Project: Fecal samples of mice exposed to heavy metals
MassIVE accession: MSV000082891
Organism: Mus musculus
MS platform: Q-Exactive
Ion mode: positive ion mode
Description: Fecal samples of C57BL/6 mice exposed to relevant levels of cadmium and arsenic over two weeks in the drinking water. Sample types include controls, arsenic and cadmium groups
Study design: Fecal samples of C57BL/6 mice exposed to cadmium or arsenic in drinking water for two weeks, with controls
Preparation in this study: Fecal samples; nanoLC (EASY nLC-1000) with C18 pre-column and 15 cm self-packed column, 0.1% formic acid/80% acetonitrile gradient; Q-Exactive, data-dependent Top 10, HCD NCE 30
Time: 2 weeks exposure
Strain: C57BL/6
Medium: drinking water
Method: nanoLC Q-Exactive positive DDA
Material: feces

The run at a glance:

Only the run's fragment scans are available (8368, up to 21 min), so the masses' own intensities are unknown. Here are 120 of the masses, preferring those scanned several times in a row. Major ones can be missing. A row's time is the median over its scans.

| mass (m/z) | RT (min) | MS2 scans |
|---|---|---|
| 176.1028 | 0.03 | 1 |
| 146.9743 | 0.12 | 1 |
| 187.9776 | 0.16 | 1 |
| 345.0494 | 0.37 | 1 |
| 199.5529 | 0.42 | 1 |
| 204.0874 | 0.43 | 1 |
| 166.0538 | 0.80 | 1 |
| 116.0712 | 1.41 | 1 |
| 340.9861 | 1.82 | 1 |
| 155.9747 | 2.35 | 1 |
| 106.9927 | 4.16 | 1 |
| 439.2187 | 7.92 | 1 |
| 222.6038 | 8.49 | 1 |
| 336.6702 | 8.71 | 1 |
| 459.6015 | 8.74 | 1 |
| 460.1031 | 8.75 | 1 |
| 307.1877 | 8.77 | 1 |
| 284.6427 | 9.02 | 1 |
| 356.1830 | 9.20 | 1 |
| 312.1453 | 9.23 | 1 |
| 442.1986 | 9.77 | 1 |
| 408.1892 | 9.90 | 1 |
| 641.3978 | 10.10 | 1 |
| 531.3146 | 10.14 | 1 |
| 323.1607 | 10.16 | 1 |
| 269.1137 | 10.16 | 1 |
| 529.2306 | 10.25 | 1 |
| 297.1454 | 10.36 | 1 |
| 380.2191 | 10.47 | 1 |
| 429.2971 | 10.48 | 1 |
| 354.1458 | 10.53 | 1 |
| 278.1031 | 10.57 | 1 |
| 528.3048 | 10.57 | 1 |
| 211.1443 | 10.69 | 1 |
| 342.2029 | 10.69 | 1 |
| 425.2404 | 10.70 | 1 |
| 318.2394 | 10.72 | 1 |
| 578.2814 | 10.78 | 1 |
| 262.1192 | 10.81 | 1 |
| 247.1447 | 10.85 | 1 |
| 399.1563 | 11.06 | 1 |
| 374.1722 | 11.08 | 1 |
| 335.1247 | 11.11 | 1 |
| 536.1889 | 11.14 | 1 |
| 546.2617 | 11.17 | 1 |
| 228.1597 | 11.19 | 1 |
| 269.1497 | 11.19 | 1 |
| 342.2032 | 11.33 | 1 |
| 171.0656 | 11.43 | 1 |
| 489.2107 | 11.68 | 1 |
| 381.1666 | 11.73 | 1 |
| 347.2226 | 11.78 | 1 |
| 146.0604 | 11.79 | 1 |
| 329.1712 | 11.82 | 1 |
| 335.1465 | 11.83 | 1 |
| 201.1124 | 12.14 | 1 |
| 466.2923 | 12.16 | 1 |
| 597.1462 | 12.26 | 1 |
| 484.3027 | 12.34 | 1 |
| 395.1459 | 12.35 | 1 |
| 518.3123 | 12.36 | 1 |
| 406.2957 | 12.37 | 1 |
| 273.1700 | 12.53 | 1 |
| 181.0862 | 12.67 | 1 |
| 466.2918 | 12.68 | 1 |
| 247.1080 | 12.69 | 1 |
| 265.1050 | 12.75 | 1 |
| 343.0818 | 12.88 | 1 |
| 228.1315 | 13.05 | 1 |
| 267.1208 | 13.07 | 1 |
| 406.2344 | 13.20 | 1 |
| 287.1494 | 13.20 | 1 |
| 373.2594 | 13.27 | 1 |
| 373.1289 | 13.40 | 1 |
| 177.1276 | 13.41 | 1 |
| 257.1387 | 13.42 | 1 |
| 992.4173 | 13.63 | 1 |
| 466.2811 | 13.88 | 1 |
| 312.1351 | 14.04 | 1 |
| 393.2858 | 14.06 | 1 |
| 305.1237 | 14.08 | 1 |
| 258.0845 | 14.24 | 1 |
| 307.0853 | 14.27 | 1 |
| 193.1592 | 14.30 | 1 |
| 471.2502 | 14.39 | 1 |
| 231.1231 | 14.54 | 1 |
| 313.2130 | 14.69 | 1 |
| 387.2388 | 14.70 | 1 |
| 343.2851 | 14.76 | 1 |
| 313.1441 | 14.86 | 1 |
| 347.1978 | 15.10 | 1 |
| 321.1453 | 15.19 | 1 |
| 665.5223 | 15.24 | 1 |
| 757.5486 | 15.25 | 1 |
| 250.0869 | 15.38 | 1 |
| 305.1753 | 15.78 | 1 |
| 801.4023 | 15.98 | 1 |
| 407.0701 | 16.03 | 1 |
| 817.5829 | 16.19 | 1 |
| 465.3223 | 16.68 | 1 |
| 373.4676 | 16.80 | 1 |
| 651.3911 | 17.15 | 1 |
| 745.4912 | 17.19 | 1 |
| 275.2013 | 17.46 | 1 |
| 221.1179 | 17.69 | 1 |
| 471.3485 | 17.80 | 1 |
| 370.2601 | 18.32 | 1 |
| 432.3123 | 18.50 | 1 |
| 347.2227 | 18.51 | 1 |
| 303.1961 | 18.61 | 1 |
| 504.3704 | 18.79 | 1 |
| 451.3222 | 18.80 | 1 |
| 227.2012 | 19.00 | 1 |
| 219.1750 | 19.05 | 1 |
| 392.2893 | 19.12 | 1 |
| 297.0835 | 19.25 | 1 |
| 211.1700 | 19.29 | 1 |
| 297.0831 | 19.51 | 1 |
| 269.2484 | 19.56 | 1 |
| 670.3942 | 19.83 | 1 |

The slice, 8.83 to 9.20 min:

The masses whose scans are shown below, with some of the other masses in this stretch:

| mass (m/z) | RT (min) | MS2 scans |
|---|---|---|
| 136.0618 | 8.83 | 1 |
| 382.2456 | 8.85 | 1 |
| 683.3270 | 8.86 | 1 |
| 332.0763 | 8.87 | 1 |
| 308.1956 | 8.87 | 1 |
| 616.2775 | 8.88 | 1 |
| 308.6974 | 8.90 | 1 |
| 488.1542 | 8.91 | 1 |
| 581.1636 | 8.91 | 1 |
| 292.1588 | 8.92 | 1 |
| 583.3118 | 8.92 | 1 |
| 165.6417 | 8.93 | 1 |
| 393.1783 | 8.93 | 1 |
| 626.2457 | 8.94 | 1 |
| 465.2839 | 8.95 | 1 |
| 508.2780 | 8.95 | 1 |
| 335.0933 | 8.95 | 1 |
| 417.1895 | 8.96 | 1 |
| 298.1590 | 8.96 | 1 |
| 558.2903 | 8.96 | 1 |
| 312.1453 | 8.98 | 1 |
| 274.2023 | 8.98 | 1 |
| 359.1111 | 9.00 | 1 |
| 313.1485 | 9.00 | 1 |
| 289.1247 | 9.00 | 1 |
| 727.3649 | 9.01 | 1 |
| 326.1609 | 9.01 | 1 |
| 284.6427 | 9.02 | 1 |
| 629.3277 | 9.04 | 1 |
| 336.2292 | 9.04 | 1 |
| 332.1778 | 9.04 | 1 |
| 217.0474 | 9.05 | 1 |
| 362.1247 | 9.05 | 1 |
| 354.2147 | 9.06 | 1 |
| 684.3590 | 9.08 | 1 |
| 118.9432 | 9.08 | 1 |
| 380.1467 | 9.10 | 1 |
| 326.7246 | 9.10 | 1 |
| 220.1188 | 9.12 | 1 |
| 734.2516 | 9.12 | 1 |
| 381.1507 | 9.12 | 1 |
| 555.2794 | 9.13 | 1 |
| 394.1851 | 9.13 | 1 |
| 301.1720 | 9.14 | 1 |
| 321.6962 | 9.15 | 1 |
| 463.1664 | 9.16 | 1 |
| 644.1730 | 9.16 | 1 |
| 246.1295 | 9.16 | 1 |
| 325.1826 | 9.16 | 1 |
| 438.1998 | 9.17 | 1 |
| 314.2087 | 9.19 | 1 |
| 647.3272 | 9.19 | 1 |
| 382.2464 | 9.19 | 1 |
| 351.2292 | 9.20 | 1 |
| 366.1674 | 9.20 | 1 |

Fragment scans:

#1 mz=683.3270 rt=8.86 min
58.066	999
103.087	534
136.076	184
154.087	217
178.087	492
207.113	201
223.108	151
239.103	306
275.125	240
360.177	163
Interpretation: Small ions: 103.087 C4H11N2O+, 58.066 C3H8N+.

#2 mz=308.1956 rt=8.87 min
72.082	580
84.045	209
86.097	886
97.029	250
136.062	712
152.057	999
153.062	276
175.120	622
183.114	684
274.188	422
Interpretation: Small ions: 97.029 C5H5O2+, 86.097 C5H12N+, 84.045 C4H6NO+, 72.082 C4H10N+.

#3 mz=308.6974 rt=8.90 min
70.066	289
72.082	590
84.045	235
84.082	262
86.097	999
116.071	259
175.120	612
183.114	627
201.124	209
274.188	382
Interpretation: Small ions: 86.097 C5H12N+, 84.082 C5H10N+, 84.045 C4H6NO+, 72.082 C4H10N+, 70.066 C4H8N+.

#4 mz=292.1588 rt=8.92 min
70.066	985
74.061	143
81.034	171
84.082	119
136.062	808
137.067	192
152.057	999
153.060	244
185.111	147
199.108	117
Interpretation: Small ions: 84.082 C5H10N+, 81.034 C5H5O+, 74.061 C3H8NO+, 70.066 C4H8N+.

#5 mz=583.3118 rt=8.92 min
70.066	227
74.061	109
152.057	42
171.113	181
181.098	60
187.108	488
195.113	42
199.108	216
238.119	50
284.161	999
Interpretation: Small ions: 74.061 C3H8NO+, 70.066 C4H8N+.

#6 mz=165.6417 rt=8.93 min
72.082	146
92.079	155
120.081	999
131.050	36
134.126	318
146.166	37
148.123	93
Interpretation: No annotation.

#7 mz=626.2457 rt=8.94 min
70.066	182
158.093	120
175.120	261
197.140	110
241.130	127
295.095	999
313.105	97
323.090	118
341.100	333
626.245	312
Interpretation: Likely formula C26H31N11O8 ([M+H]+, ion C26H32N11O8+). (p = 0.83). Class: Carboxylic acids and derivatives.
Assigned peaks:
  70.066: C4H8N+
  158.093: C6H12N3O2+
  175.120: C6H15N4O2+
  197.140: C9H17N4O+
  626.245: precursor
Possible structures for C26H31N11O8 [M+H]+ (probability):
  N=C(N)NCCCC(NC(=O)CCC(NC(=O)c1ccc(N(C=O)Cc2cnc3nc(N)[nH]c(=O)c3n2)cc1)C(=O)O)C(=O)O (in silico) (15%)
  other (85%)

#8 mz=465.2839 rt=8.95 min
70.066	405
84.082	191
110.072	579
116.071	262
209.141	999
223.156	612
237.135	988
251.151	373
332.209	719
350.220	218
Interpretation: Likely formula C22H36N6O5 ([M+H]+, ion C22H37N6O5+). (p = 0.97). Class: Polypeptides.
Assigned peaks:
  70.066: C4H8N+
  84.082: C5H10N+
  110.072: C5H8N3+
  116.071: C5H10NO2+
  237.135: C11H17N4O2+
  251.151: C12H19N4O2+
  332.209: C17H26N5O2+ (C5H11NO3 lost)
  350.220: C17H28N5O3+ (C5H9NO2 lost)

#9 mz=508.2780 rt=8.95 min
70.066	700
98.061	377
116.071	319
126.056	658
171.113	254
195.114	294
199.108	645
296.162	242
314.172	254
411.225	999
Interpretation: Likely formula C24H37N5O7 ([M+H]+, ion C24H38N5O7+). (p = 0.99). Class: Polypeptides.
Assigned peaks:
  70.066: C4H8N+
  98.061: C5H8NO+
  116.071: C5H10NO2+
  126.056: C6H8NO2+
  171.113: C8H15N2O2+
  195.114: C10H15N2O2+
  199.108: C9H15N2O3+
  296.162: C14H22N3O4+
  314.172: C14H24N3O5+ (C10H14N2O2 lost)
  411.225: C19H31N4O6+ (C5H7NO lost)
Possible structures for C24H37N5O7 [M+H]+ (probability):
  CC(O)C(NC(=O)C1CCCN1C(=O)C1CCCN1C(=O)C1CCCN1)C(=O)N1CCCC1C(=O)O (in silico) (13%)
  CC(O)C(NC(=O)C1CCCN1C(=O)C1CCCN1)C(=O)N1CCCC1C(=O)N1CCCC1C(=O)O (10%)
  other (77%)

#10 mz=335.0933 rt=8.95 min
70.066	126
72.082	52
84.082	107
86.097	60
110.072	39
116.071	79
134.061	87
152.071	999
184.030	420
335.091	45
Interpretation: Small ions: 116.071 C5H10NO2+, 86.097 C5H12N+, 84.082 C5H10N+, 72.082 C4H10N+, 70.066 C4H8N+.

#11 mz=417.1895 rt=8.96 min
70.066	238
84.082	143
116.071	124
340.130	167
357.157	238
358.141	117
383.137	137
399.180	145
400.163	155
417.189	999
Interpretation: Ion formula probably C19H25N6O5+. (p = 0.77).
Assigned peaks:
  70.066: C4H8N+
  84.082: C5H10N+
  116.071: C5H10NO2+
  340.130: C18H18N3O4+ (CH7N3O lost)
  357.157: C18H21N4O4+ (CH4N2O lost)
  358.141: C18H20N3O5+ (CH5N3 lost)
  399.180: C19H23N6O4+ (H2O lost)
  400.163: C19H22N5O5+ (NH3 lost)
  417.189: precursor

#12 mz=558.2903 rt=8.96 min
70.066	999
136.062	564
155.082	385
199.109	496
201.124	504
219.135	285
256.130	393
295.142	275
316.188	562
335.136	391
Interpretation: Ion formula probably C23H40N7O9+. This spectrum alone may not be enough to confirm it. (p = 0.69).
Assigned peaks:
  70.066: C4H8N+
  136.062: C5H6N5+
  155.082: C7H11N2O2+
  199.109: C9H15N2O3+
  201.124: C9H17N2O3+
  219.135: C9H19N2O4+
  256.130: C11H18N3O4+
  316.188: C14H26N3O5+

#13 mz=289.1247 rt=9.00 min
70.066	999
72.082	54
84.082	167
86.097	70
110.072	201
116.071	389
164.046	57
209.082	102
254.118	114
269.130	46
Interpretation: Small ions: 110.072 C5H8N3+, 86.097 C5H12N+, 84.082 C5H10N+, 72.082 C4H10N+, 70.066 C4H8N+.

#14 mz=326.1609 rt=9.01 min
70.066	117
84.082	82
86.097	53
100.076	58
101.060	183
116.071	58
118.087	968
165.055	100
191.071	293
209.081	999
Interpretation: Likely formula C16H23NO6 ([M+H]+, ion C16H24NO6+). (p = 0.74).
Assigned peaks:
  70.066: C4H8N+
  84.082: C5H10N+
  86.097: C5H12N+
  100.076: C5H10NO+
  101.060: C5H9O2+
  116.071: C5H10NO2+
  118.087: C5H12NO2+
  165.055: C9H9O3+ (C7H15NO3 lost)
  191.071: C11H11O3+ (C5H13NO3 lost)
  209.081: C11H13O4+ (C5H11NO2 lost)

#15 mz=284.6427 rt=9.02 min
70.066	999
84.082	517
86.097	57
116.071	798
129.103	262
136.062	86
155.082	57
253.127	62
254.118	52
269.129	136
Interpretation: Small ions: 84.082 C5H10N+, 70.066 C4H8N+.

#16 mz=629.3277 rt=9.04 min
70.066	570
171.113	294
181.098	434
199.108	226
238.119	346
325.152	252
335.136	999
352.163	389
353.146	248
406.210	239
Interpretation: Small ions: 70.066 C4H8N+.

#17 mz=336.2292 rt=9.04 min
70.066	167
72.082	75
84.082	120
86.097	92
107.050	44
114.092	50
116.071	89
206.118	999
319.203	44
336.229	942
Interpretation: Likely formula C18H29N3O3 ([M+H]+, ion C18H30N3O3+). (p = 0.75).
Assigned peaks:
  70.066: C4H8N+
  72.082: C4H10N+
  84.082: C5H10N+
  86.097: C5H12N+
  107.050: C7H7O+
  114.092: C6H12NO+
  116.071: C5H10NO2+
  206.118: C12H16NO2+ (C6H14N2O lost)
  319.203: C18H27N2O3+ (NH3 lost)
  336.229: precursor
Possible structures for C18H29N3O3 [M+H]+ (probability):
  CC(=O)NCCCCNCCCNC(=O)CCc1ccc(O)cc1 (in silico) (15%)
  CC(=O)NCCCNCCCCNC(=O)CCc1ccc(O)cc1 (in silico) (3%)
  other (82%)

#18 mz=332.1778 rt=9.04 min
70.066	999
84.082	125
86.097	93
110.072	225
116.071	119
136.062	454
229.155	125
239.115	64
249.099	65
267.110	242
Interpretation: Small ions: 116.071 C5H10NO2+, 110.072 C5H8N3+, 86.097 C5H12N+, 84.082 C5H10N+, 70.066 C4H8N+.

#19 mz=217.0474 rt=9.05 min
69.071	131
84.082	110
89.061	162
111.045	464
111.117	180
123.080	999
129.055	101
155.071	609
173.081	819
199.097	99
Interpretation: Small ions: 129.055 C6H9O3+, 111.045 C6H7O2+, 89.061 C4H9O2+, 84.082 C5H10N+.

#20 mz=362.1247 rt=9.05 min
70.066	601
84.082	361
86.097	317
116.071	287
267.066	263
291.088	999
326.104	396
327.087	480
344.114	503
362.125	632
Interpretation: The ion is C18H20NO7+. (p = 0.96).
Assigned peaks:
  70.066: C4H8N+
  84.082: C5H10N+
  86.097: C5H12N+
  116.071: C5H10NO2+
  267.066: C16H11O4+
  291.088: C15H15O6+ (C3H5NO lost)
  326.104: C18H16NO5+ (2 H2O lost)
  327.087: C18H15O6+ (H2O + NH3 lost)
  344.114: C18H18NO6+ (H2O lost)
  362.125: precursor

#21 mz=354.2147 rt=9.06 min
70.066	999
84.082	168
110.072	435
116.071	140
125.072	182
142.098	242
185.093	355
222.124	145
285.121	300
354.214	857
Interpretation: Likely formula C16H27N5O4 ([M+H]+, ion C16H28N5O4+). (p = 0.99).
Assigned peaks:
  70.066: C4H8N+
  84.082: C5H10N+
  110.072: C5H8N3+
  116.071: C5H10NO2+
  125.072: C6H9N2O+
  142.098: C6H12N3O+
  185.093: C8H13N2O3+ (C8H15N3O lost)
  222.124: C11H16N3O2+ (C5H12N2O2 lost)
  354.214: precursor

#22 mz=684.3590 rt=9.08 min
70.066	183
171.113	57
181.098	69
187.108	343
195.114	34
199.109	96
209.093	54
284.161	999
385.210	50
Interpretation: Likely formula C30H49N7O11 ([M+H]+, ion C30H50N7O11+). This scan alone may not settle the call. (p = 0.75).
Assigned peaks:
  70.066: C4H8N+
  171.113: C8H15N2O2+
  181.098: C9H13N2O2+
  187.108: C8H15N2O3+
  199.109: C9H15N2O3+
  209.093: C10H13N2O3+
  284.161: C13H22N3O4+

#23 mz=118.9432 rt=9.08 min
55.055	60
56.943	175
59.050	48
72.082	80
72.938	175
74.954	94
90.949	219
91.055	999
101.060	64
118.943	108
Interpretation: Likely iron adduct ion: FeCH3O3+. (p = 0.97)

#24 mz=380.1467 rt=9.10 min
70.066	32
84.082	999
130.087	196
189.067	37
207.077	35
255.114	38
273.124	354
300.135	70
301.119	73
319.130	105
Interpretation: Formula candidates: C17H22N3O7+, score 0.63. The first would be C17H21N3O7 as [M+H]+. Assuming C17H22N3O7+: assigned ions: 319.130 C16H19N2O5+, 301.119 C16H17N2O4+, 300.135 C16H18N3O3+, 273.124 C15H17N2O3+, 130.087 C6H12NO2+, 84.082 C5H10N+.

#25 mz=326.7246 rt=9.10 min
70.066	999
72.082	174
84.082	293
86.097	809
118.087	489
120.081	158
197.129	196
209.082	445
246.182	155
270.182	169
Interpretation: Small ions: 120.081 C8H10N+, 118.087 C5H12NO2+, 86.097 C5H12N+, 84.082 C5H10N+, 72.082 C4H10N+, 70.066 C4H8N+.

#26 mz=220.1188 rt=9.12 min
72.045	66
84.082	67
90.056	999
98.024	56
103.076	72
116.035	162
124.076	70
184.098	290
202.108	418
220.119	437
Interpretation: Putatively pantothenic acid (C9H17NO5, [M+H]+): CC(C)(CO)C(O)C(=O)NCCC(=O)O Isomers are not excluded. (Organic oxygen compounds / Organooxygen compounds).
Assigned peaks:
  72.045: C3H6NO+ (C6H12O4 lost)
  90.056: C3H8NO2+ (C6H10O3 lost)
  98.024: C4H4NO2+
  103.076: C5H11O2+ from *C(O)C(C)(C)CO
  116.035: C4H6NO3+ from *C(=O)NCCC(=O)O
  124.076: C7H10NO+
  184.098: C9H14NO3+ (2 H2O lost)
  202.108: C9H16NO4+ (H2O lost)
  220.119: precursor

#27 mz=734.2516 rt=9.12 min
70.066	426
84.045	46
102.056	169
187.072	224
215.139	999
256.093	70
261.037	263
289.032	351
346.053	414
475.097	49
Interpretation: Small ions: 102.056 C4H8NO2+, 70.066 C4H8N+.

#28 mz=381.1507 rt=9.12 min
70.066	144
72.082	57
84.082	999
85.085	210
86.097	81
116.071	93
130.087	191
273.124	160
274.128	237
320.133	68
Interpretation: Small ions: 130.087 C6H12NO2+, 116.071 C5H10NO2+, 86.097 C5H12N+, 84.082 C5H10N+, 72.082 C4H10N+, 70.066 C4H8N+.

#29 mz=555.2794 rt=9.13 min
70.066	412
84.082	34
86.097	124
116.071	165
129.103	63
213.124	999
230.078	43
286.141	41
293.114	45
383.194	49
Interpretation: Likely formula C24H38N6O9 ([M+H]+, ion C24H39N6O9+). (p = 0.89).
Assigned peaks:
  70.066: C4H8N+
  86.097: C5H12N+
  116.071: C5H10NO2+
  129.103: C6H13N2O+
  213.124: C10H17N2O3+
  230.078: C8H12N3O5+
  286.141: C12H20N3O5+
  293.114: C14H17N2O5+
  383.194: C17H27N4O6+ (C7H12N2O3 lost)

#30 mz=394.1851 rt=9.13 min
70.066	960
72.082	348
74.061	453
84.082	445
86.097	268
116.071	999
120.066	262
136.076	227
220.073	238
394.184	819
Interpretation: Ion formula probably C18H29NNaO7+. Another ion of the same compound would help confirm this. (p = 0.59).
Assigned peaks:
  70.066: C4H8N+
  72.082: C4H10N+
  74.061: C3H8NO+
  84.082: C5H10N+
  86.097: C5H12N+
  116.071: C5H10NO2+
  120.066: C4H10NO3+
  136.076: C8H10NO+
  220.073: C10H13NaO4+•
  394.184: precursor

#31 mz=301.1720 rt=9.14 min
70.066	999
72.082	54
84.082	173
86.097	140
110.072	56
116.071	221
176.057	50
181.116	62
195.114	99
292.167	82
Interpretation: Small ions: 86.097 C5H12N+, 84.082 C5H10N+, 72.082 C4H10N+, 70.066 C4H8N+.

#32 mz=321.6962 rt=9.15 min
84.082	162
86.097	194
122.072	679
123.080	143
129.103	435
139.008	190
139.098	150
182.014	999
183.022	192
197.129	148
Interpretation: Small ions: 86.097 C5H12N+, 84.082 C5H10N+.

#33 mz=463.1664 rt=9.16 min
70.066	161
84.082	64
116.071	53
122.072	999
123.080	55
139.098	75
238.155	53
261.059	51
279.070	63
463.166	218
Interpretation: Small ions: 139.098 C6H11N4+, 122.072 C6H8N3+, 116.071 C5H10NO2+, 84.082 C5H10N+, 70.066 C4H8N+. Formula candidates: C21H27N4O6S+, score 0.26.

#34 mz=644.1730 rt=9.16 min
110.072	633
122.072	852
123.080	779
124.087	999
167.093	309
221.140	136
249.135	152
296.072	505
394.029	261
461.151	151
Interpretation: Small ions: 124.087 C6H10N3+, 122.072 C6H8N3+, 110.072 C5H8N3+.

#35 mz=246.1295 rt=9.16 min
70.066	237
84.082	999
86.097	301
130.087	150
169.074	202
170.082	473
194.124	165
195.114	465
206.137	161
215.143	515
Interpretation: Small ions: 130.087 C6H12NO2+, 86.097 C5H12N+, 84.082 C5H10N+, 70.066 C4H8N+.

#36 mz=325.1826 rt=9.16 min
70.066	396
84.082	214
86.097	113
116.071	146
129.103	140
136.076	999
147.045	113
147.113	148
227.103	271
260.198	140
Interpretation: Small ions: 116.071 C5H10NO2+, 86.097 C5H12N+, 84.082 C5H10N+, 70.066 C4H8N+.

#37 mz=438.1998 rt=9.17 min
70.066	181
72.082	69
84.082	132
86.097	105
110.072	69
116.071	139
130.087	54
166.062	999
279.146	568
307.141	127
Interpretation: Small ions: 130.087 C6H12NO2+, 116.071 C5H10NO2+, 110.072 C5H8N3+, 86.097 C5H12N+, 84.082 C5H10N+, 72.082 C4H10N+, 70.066 C4H8N+. Formula candidates: C19H28N5O7+, score 0.16.

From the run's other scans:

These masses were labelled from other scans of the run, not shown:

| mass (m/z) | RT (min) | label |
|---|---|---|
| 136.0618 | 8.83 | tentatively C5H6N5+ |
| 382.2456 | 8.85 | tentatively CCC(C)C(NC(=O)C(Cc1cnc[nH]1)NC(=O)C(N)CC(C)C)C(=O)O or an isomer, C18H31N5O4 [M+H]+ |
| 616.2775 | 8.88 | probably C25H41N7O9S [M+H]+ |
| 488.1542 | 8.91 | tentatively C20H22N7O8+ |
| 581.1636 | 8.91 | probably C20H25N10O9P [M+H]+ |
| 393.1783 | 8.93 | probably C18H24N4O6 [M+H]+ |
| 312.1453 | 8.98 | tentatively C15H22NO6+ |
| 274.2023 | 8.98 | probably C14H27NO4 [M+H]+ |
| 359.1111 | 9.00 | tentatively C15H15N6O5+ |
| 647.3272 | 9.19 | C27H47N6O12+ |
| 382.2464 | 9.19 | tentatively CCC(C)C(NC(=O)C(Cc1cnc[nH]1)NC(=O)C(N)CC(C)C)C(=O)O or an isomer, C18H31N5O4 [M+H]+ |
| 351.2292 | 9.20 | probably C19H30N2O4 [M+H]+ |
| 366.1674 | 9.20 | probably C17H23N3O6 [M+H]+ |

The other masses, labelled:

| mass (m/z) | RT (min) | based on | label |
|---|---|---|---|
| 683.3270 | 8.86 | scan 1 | unknown |
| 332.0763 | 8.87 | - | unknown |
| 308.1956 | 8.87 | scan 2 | unknown |
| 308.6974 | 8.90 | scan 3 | unknown |
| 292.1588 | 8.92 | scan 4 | unknown |
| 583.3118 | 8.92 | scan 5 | unknown |
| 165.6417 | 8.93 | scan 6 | unknown |
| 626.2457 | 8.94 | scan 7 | probably C26H31N11O8 [M+H]+ |
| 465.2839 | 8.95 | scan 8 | probably C22H36N6O5 [M+H]+ |
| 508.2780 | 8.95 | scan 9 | probably C24H37N5O7 [M+H]+ |
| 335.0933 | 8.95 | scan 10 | unknown |
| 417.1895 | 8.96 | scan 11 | tentatively C19H25N6O5+ |
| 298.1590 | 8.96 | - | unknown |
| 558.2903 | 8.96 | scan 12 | tentatively C23H40N7O9+ |
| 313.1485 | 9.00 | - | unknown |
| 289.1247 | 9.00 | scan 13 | unknown |
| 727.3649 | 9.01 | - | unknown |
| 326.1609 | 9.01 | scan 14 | probably C16H23NO6 [M+H]+ |
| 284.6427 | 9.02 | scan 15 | unknown |
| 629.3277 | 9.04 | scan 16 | unknown |
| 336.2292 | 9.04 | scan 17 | probably C18H29N3O3 [M+H]+ |
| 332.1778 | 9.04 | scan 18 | unknown |
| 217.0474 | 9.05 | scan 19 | unknown |
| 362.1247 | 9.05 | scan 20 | C18H20NO7+ |
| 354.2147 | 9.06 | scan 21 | probably C16H27N5O4 [M+H]+ |
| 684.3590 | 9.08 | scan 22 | probably C30H49N7O11 [M+H]+ |
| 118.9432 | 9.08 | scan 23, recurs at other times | probably an iron adduct ion (perhaps background, or a peak's tail) |
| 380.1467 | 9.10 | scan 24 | unknown |
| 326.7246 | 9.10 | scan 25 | unknown |
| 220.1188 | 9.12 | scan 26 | putatively pantothenic acid, C9H17NO5 [M+H]+ |
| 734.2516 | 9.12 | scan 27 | unknown |
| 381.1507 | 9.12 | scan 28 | unknown |
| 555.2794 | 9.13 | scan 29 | probably C24H38N6O9 [M+H]+ |
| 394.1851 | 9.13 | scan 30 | tentatively C18H29NNaO7+ |
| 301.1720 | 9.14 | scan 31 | unknown |
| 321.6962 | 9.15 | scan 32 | unknown |
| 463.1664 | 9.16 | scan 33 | unknown |
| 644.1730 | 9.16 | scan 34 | unknown |
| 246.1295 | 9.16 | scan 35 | unknown |
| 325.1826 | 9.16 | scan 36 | unknown |
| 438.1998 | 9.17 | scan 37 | unknown |
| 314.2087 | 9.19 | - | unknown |